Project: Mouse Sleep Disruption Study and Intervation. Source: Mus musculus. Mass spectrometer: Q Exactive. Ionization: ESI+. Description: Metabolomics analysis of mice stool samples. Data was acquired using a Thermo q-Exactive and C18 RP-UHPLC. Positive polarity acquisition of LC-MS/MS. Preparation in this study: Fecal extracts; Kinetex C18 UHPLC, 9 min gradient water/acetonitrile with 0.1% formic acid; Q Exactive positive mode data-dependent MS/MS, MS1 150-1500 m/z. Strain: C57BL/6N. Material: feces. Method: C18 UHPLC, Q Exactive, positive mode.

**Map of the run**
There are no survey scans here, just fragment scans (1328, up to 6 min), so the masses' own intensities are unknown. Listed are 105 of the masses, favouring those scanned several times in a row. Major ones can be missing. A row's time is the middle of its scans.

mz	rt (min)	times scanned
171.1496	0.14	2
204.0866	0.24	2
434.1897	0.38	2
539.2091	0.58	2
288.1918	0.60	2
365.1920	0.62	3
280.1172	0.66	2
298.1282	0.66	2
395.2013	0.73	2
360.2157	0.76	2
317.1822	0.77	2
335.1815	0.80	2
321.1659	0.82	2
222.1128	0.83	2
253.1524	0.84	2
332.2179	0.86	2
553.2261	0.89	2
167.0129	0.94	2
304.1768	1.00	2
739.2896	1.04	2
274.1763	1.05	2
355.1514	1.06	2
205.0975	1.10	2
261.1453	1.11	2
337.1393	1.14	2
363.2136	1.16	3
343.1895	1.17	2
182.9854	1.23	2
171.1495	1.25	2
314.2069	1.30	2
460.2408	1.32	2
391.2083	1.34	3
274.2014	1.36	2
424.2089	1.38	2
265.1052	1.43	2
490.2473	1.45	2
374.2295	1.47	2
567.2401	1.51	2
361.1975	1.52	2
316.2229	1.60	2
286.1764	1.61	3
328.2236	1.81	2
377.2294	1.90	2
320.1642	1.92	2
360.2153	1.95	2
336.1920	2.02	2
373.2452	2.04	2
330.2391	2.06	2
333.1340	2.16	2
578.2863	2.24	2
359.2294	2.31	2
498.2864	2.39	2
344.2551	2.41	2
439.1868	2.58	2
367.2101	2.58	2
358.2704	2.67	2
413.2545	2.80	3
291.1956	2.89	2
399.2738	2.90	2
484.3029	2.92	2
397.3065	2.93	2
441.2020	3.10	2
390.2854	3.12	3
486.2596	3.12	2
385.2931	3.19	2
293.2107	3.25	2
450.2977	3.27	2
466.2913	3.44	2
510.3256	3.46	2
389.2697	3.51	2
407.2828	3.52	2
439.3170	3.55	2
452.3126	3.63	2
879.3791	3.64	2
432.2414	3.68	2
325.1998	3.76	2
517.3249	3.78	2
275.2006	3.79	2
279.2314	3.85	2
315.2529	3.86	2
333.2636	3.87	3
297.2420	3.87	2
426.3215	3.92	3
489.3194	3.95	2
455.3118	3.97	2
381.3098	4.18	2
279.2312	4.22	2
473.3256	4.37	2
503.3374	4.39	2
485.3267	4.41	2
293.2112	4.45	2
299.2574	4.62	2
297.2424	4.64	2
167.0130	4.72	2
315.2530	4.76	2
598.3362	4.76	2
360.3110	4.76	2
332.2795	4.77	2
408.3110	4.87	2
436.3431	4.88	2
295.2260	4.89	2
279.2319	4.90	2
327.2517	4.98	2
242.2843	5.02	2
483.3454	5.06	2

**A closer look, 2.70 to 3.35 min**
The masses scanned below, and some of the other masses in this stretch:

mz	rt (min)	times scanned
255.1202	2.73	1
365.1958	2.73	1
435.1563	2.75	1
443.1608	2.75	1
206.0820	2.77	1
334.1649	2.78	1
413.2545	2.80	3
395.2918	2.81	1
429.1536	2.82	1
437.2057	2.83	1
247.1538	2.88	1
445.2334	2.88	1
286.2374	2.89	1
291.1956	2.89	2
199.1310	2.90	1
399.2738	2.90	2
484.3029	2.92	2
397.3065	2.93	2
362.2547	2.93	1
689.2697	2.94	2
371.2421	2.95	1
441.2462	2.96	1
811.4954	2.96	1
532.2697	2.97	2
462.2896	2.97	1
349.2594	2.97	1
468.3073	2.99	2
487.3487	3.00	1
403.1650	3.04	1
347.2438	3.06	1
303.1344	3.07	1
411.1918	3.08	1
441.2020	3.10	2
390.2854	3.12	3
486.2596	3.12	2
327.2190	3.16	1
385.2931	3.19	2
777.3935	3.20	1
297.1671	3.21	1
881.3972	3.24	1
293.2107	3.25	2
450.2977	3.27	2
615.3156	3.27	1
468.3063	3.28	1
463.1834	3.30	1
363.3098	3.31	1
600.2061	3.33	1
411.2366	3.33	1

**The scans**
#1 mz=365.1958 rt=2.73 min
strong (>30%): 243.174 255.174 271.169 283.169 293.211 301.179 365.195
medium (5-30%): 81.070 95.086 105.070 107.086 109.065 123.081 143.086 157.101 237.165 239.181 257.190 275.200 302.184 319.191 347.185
C20H29O6+ fits the precursor's mass; [M+H]+ of C20H28O6. Structure not assigned.
Fragment ions:
  81.070 C6H9+
  95.086 C7H11+
  105.070 C8H9+
  107.086 C8H11+
  109.065 C7H9O+
  123.081 C8H11O+
  143.086 C11H11+
  157.101 C12H13+
  237.165 C18H21+
  239.181 C18H23+ (loss of C2H6O6)
  243.174 C17H23O+ (loss of C3H6O5)
  255.174 C18H23O+ (loss of C2H6O5)
  257.190 C18H25O+ (loss of C2H4O5)
  271.169 C18H23O2+ (loss of C2H6O4)
  275.200 C18H27O2+ (loss of C2H2O4)
  283.169 C19H23O2+
  293.211 C18H29O3+ (loss of C2O3)
  301.179 C19H25O3+ (loss of CH2O2 + H2O)
  319.191 C19H27O4+ (loss of CH2O2)
  347.185 C20H27O5+ (loss of H2O)
  365.195 precursor

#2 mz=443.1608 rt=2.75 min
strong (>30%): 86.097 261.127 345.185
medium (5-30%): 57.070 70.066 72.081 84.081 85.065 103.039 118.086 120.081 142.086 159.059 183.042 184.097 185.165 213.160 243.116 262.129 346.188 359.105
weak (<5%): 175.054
Likely formula C16H31N2O8PS ([M+H]+, ion C16H32N2O8PS+). (p = 0.90). Likely class: Carboxylic acids and derivatives.
Fragment ions:
  57.070 C4H9+
  70.066 C4H8N+
  72.081 C4H10N+
  84.081 C5H10N+
  85.065 C5H9O+
  86.097 C5H12N+
  103.039 C4H7O3+
  118.086 C5H12NO2+
  120.081 C8H10N+
  142.086 C7H12NO2+
  159.059 C6H11N2OS+
  183.042 C5H12O5P+
  184.097 C9H14NO3+
  185.165 C10H21N2O+
  213.160 C11H21N2O2+
  345.185 C16H29N2O4S+ (loss of H3PO4)
  359.105 C11H24N2O7PS+ (loss of C5H8O)

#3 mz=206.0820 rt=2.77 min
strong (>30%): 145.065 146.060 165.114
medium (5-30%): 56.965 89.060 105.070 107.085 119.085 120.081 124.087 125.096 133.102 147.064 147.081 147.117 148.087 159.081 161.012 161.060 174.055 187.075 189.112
Best ion formula, uncertain: C11H12NO3+. This spectrum alone may not be enough to confirm it. (p = 0.79).
Fragment ions:
  105.070 C8H9+ (loss of C3H3NO3)
  107.085 C8H11+ (loss of C3HNO3)
  119.085 C9H11+ (loss of C2HNO3)
  120.081 C8H10N+ (loss of C3H2O3)
  145.065 C10H9O+ (loss of CH3NO2)
  146.060 C9H8NO+ (loss of C2H4O2)
  147.081 C10H11O+ (loss of CHNO2)
  161.060 C10H9O2+ (loss of CH3NO)
  174.055 C10H8NO2+ (loss of CH4O)
Candidates for C11H11NO3 [M+H]+, with the chance of each:
  Methyl oxindole-3-acetate, COC(=O)CC1C(=O)Nc2ccccc21, p=29%
  none of these, p=71%

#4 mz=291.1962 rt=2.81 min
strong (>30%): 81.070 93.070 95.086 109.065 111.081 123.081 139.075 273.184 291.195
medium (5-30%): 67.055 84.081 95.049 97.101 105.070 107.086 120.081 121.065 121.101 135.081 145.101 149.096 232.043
Fragments with one fitting formula: 145.101 C11H13+, 135.081 C9H11O+, 121.101 C9H13+, 107.086 C8H11+, 105.070 C8H9+, 97.101 C7H13+, 95.086 C7H11+, 93.070 C7H9+, 84.081 C5H10N+, 81.070 C6H9+, 67.055 C5H7+. No confident formula. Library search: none.

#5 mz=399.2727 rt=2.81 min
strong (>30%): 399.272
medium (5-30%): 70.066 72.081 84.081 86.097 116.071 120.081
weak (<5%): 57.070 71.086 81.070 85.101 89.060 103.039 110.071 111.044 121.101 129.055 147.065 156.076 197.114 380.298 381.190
Fragments with one fitting formula: 121.101 C9H13+, 120.081 C8H10N+, 116.071 C5H10NO2+, 110.071 C5H8N3+, 103.039 C4H7O3+, 89.060 C4H9O2+, 86.097 C5H12N+, 85.101 C6H13+, 84.081 C5H10N+, 81.070 C6H9+, 72.081 C4H10N+, 71.086 C5H11+, 70.066 C4H8N+, 57.070 C4H9+. No confident formula. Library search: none.

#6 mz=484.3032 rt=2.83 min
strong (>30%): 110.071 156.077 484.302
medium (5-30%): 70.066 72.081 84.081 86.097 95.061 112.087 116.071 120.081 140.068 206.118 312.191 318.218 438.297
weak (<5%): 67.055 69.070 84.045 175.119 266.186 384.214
Best ion formula, uncertain: C24H42N3O7+. This scan alone may not settle the call. (p = 0.70).
Fragment ions:
  67.055 C5H7+
  69.070 C5H9+
  70.066 C4H8N+
  72.081 C4H10N+
  84.045 C4H6NO+
  84.081 C5H10N+
  86.097 C5H12N+
  95.061 C5H7N2+
  110.071 C5H8N3+
  112.087 C5H10N3+
  116.071 C5H10NO2+
  120.081 C8H10N+
  156.077 C6H10N3O2+
  206.118 C12H16NO2+
  266.186 C14H24N3O2+
  312.191 C15H26N3O4+ (loss of C9H16O3)
  318.218 C18H28N3O2+ (loss of C6H14O5)
  384.214 C18H30N3O6+ (loss of C6H12O)
  438.297 C23H40N3O5+ (loss of CH2O2)
  484.302 precursor

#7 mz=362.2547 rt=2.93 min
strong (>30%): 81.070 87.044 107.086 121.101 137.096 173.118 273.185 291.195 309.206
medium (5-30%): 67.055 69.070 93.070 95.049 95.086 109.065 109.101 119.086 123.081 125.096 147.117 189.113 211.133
Likely formula C18H32O6 ([M+NH4]+, ion C18H36NO6+). (p = 0.99).
Fragment ions:
  67.055 C5H7+
  69.070 C5H9+
  81.070 C6H9+
  87.044 C4H7O2+
  93.070 C7H9+
  95.049 C6H7O+
  95.086 C7H11+
  107.086 C8H11+
  109.065 C7H9O+
  109.101 C8H13+
  119.086 C9H11+
  121.101 C9H13+
  123.081 C8H11O+
  125.096 C8H13O+
  137.096 C9H13O+
  147.117 C11H15+
  173.118 C9H17O3+ (loss of C9H19NO3)
  189.113 C9H17O4+ (loss of C9H19NO2)
  273.185 C18H25O2+
  291.195 C18H27O3+
  309.206 C18H29O4+ (loss of 2 H2O + NH3)
Candidates for C18H32O6 [M+NH4]+, with the chance of each:
  delta14-10-PhytoF, CCC(O)C=CC1OC(C(O)CCCCCCCC(=O)O)CC1O, p=13%
  delta14-9-PhytoF, CCC(O)C=CC(O)C1CC(O)C(CCCCCCCC(=O)O)O1, p=9%
  delta10-13-PhytoF, CCC1OC(C(O)C=CC(O)CCCCCCCC(=O)O)CC1O, p=4%
  FA 18:2+4O, CCC(O)C1CC(O)C(C=CC(O)CCCCCCCC(=O)O)O1, p=4%
  none of these, p=70%

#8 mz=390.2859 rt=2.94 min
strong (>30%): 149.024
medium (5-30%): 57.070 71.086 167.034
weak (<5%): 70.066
Best ion formula, uncertain: C20H40NO6+. This scan alone may not settle the call. (p = 0.59).
Fragment ions:
  57.070 C4H9+
  71.086 C5H11+
  149.024 C8H5O3+
  167.034 C8H7O4+

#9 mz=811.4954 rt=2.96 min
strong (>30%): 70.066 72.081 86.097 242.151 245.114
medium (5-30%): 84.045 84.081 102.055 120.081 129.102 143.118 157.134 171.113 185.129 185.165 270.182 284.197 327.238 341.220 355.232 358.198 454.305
Likely formula C38H66N8O11 ([M+H]+, ion C38H67N8O11+). (p = 0.91).
Fragment ions:
  70.066 C4H8N+
  72.081 C4H10N+
  84.045 C4H6NO+
  84.081 C5H10N+
  86.097 C5H12N+
  102.055 C4H8NO2+
  120.081 C8H10N+
  129.102 C6H13N2O+
  143.118 C7H15N2O+
  157.134 C8H17N2O+
  171.113 C8H15N2O2+
  185.129 C9H17N2O2+
  185.165 C10H21N2O+
  242.151 C11H20N3O3+
  270.182 C13H24N3O3+
  284.197 C14H26N3O3+

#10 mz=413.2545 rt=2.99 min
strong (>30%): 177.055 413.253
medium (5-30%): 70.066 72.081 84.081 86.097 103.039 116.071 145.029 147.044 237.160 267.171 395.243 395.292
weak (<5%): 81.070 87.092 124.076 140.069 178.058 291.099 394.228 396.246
Best ion formula, uncertain: C23H33N4O3+. This ion alone may not settle the call. (p = 0.73).
Fragment ions:
  70.066 C4H8N+
  72.081 C4H10N+
  81.070 C6H9+
  84.081 C5H10N+
  86.097 C5H12N+
  87.092 C4H11N2+
  103.039 C4H7O3+
  116.071 C5H10NO2+
  124.076 C7H10NO+
  140.069 C5H8N4O+•
  145.029 C9H5O2+
  147.044 C9H7O2+
  177.055 C10H9O3+
  237.160 C13H21N2O2+ (loss of C10H12N2O)
  267.171 C14H23N2O3+ (loss of C9H10N2)
  395.243 C23H31N4O2+ (loss of H2O)
  413.253 precursor

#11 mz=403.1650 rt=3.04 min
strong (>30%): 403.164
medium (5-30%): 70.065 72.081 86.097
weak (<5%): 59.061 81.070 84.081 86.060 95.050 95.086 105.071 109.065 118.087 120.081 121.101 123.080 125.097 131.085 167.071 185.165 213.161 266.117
Fragments with one fitting formula: 131.085 C10H11+, 125.097 C8H13O+, 121.101 C9H13+, 120.081 C8H10N+, 118.087 C5H12NO2+, 95.086 C7H11+, 95.050 C6H7O+, 86.097 C5H12N+, 86.060 C4H8NO+, 84.081 C5H10N+, 81.070 C6H9+, 72.081 C4H10N+, 70.065 C4H8N+, 59.061 C2H7N2+. Formula candidates: C24H23N2O4+, score 0.37. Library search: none.

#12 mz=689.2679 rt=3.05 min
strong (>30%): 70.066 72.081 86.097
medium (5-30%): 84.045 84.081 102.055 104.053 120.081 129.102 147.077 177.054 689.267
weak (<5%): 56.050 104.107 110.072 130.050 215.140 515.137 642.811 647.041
Best ion formula, uncertain: C35H42N2NaO11+. This ion alone may not settle the call. (p = 0.64).
Fragment ions:
  56.050 C3H6N+
  70.066 C4H8N+
  72.081 C4H10N+
  84.045 C4H6NO+
  84.081 C5H10N+
  86.097 C5H12N+
  102.055 C4H8NO2+
  104.107 C5H14NO+
  120.081 C8H10N+
  129.102 C6H13N2O+
  130.050 C5H8NO3+
  147.077 C5H11N2O3+
  177.054 C10H9O3+
  215.140 C10H19N2O3+
  689.267 precursor

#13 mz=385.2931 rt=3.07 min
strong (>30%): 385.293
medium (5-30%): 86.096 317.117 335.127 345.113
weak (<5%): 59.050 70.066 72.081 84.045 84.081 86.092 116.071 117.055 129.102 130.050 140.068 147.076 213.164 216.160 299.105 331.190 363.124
Fragments with one fitting formula: 147.076 C5H11N2O3+, 130.050 C5H8NO3+, 117.055 C5H9O3+, 116.071 C5H10NO2+, 86.096 C5H12N+, 84.081 C5H10N+, 72.081 C4H10N+, 70.066 C4H8N+, 59.050 C3H7O+. No confident formula. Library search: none.

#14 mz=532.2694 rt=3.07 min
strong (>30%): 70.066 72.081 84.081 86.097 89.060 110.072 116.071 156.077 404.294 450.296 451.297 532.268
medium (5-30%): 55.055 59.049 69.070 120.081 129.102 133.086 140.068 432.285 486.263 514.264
Fragments with one fitting formula: 120.081 C8H10N+, 116.071 C5H10NO2+, 89.060 C4H9O2+, 86.097 C5H12N+, 84.081 C5H10N+, 72.081 C4H10N+, 70.066 C4H8N+, 69.070 C5H9+, 59.049 C3H7O+, 55.055 C4H7+. Formula candidates: C24H42N3O8S+, score 0.49. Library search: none.

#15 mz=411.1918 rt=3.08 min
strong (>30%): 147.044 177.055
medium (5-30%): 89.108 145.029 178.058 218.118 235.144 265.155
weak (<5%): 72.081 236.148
Composition C23H27N2O5+; not identified further. (p = 1.00). Likely class: Cinnamic acids and derivatives.
Fragment ions:
  72.081 C4H10N+
  89.108 C4H13N2+
  145.029 C9H5O2+
  147.044 C9H7O2+
  177.055 C10H9O3+
  218.118 C13H16NO2+ (loss of C10H11NO3)
  235.144 C13H19N2O2+ (loss of C10H8O3)
  265.155 C14H21N2O3+ (loss of C9H6O2)

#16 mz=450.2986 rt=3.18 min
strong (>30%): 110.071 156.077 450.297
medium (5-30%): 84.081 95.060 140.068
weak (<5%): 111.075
Best ion formula, uncertain: C24H40N3O5+. (p = 0.88). Likely class: Carboxylic acids and derivatives. This scan alone may not settle the call.
Fragment ions:
  84.081 C5H10N+
  95.060 C5H7N2+
  110.071 C5H8N3+
  156.077 C6H10N3O2+
  450.297 precursor

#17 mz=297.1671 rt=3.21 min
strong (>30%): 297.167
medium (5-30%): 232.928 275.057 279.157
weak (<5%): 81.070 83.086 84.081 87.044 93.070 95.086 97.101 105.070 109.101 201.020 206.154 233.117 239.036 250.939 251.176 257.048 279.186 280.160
Mass differences fit H2O to 279.157. Fragments with one fitting formula: 109.101 C8H13+, 105.070 C8H9+, 95.086 C7H11+, 93.070 C7H9+, 87.044 C4H7O2+, 84.081 C5H10N+, 81.070 C6H9+. No confident formula. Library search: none.

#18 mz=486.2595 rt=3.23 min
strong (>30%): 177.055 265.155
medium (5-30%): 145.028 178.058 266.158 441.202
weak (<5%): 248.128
Formula candidates: C26H36N3O6+, score 0.23. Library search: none.

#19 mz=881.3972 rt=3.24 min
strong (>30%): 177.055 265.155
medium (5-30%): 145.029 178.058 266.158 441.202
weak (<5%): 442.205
Composition C48H57N4O12+; not identified further. (p = 0.97). Likely class: Cinnamic acids and derivatives.
Fragment ions:
  145.029 C9H5O2+
  177.055 C10H9O3+
  265.155 C14H21N2O3+
  441.202 C24H29N2O6+

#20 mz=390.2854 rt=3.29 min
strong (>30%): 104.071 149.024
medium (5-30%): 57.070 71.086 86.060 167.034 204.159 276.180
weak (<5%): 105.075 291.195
Best ion formula, uncertain: C20H40NO6+. This ion alone may not settle the call. (p = 0.53).
Fragment ions:
  57.070 C4H9+
  71.086 C5H11+
  86.060 C4H8NO+
  104.071 C4H10NO2+
  149.024 C8H5O3+
  167.034 C8H7O4+
  204.159 C10H22NO3+ (loss of C10H18O3)
  276.180 C13H26NO5+ (loss of C7H14O)
  291.195 C18H27O3+

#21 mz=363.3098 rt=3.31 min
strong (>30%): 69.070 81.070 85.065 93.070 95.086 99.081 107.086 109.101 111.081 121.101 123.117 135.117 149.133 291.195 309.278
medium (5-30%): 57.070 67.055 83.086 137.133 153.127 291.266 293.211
Likely formula C20H42O5 ([M+H]+, ion C20H43O5+). (p = 0.91).
Fragment ions:
  57.070 C4H9+
  67.055 C5H7+
  69.070 C5H9+
  81.070 C6H9+
  83.086 C6H11+
  85.065 C5H9O+
  93.070 C7H9+
  95.086 C7H11+
  99.081 C6H11O+
  107.086 C8H11+
  109.101 C8H13+
  111.081 C7H11O+
  121.101 C9H13+
  123.117 C9H15+
  135.117 C10H15+
  137.133 C10H17+
  149.133 C11H17+
  153.127 C10H17O+
  309.278 C20H37O2+ (loss of 3 H2O)

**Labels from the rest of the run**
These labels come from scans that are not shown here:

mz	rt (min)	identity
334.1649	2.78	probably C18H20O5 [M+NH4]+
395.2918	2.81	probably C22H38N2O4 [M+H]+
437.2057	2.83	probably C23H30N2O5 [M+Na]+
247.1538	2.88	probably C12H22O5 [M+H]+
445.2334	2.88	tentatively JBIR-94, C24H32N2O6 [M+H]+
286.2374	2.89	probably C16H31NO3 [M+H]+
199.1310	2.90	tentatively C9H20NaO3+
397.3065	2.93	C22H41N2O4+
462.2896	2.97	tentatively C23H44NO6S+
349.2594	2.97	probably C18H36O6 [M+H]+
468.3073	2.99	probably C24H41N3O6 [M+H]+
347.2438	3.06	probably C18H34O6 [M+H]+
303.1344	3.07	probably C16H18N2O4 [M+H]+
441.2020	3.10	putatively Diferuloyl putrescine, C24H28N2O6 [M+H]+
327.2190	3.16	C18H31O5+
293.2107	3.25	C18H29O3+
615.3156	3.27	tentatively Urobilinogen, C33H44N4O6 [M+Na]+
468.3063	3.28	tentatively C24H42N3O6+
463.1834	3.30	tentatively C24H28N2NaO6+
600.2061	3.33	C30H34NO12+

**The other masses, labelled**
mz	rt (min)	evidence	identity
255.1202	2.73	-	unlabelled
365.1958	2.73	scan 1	probably C20H28O6 [M+H]+
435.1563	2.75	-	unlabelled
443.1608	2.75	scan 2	probably C16H31N2O8PS [M+H]+
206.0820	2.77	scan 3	tentatively C11H12NO3+
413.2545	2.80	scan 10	tentatively C23H33N4O3+
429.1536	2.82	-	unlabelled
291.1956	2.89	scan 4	unlabelled
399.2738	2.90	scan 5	unlabelled
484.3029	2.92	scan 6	tentatively C24H42N3O7+
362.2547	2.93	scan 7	probably C18H32O6 [M+NH4]+
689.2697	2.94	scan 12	tentatively C35H42N2NaO11+
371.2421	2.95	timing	probably [M+Na]+ of the molecule that gives 349.2594 (C18H36O6)
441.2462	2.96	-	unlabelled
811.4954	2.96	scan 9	probably C38H66N8O11 [M+H]+
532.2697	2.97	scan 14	unlabelled
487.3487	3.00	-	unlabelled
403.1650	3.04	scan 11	unlabelled
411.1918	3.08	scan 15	C23H27N2O5+
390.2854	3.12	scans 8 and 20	tentatively C20H40NO6+
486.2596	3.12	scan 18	unlabelled
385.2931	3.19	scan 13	unlabelled
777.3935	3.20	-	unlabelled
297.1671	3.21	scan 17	unlabelled
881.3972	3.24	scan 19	C48H57N4O12+
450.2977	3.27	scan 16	tentatively C24H40N3O5+
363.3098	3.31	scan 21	probably C20H42O5 [M+H]+
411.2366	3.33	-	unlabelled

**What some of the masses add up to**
- At 2.97 min, 2 masses probably come from one molecule, C18H36O6: 349.2594 [M+H]+ and 371.2421 [M+Na]+.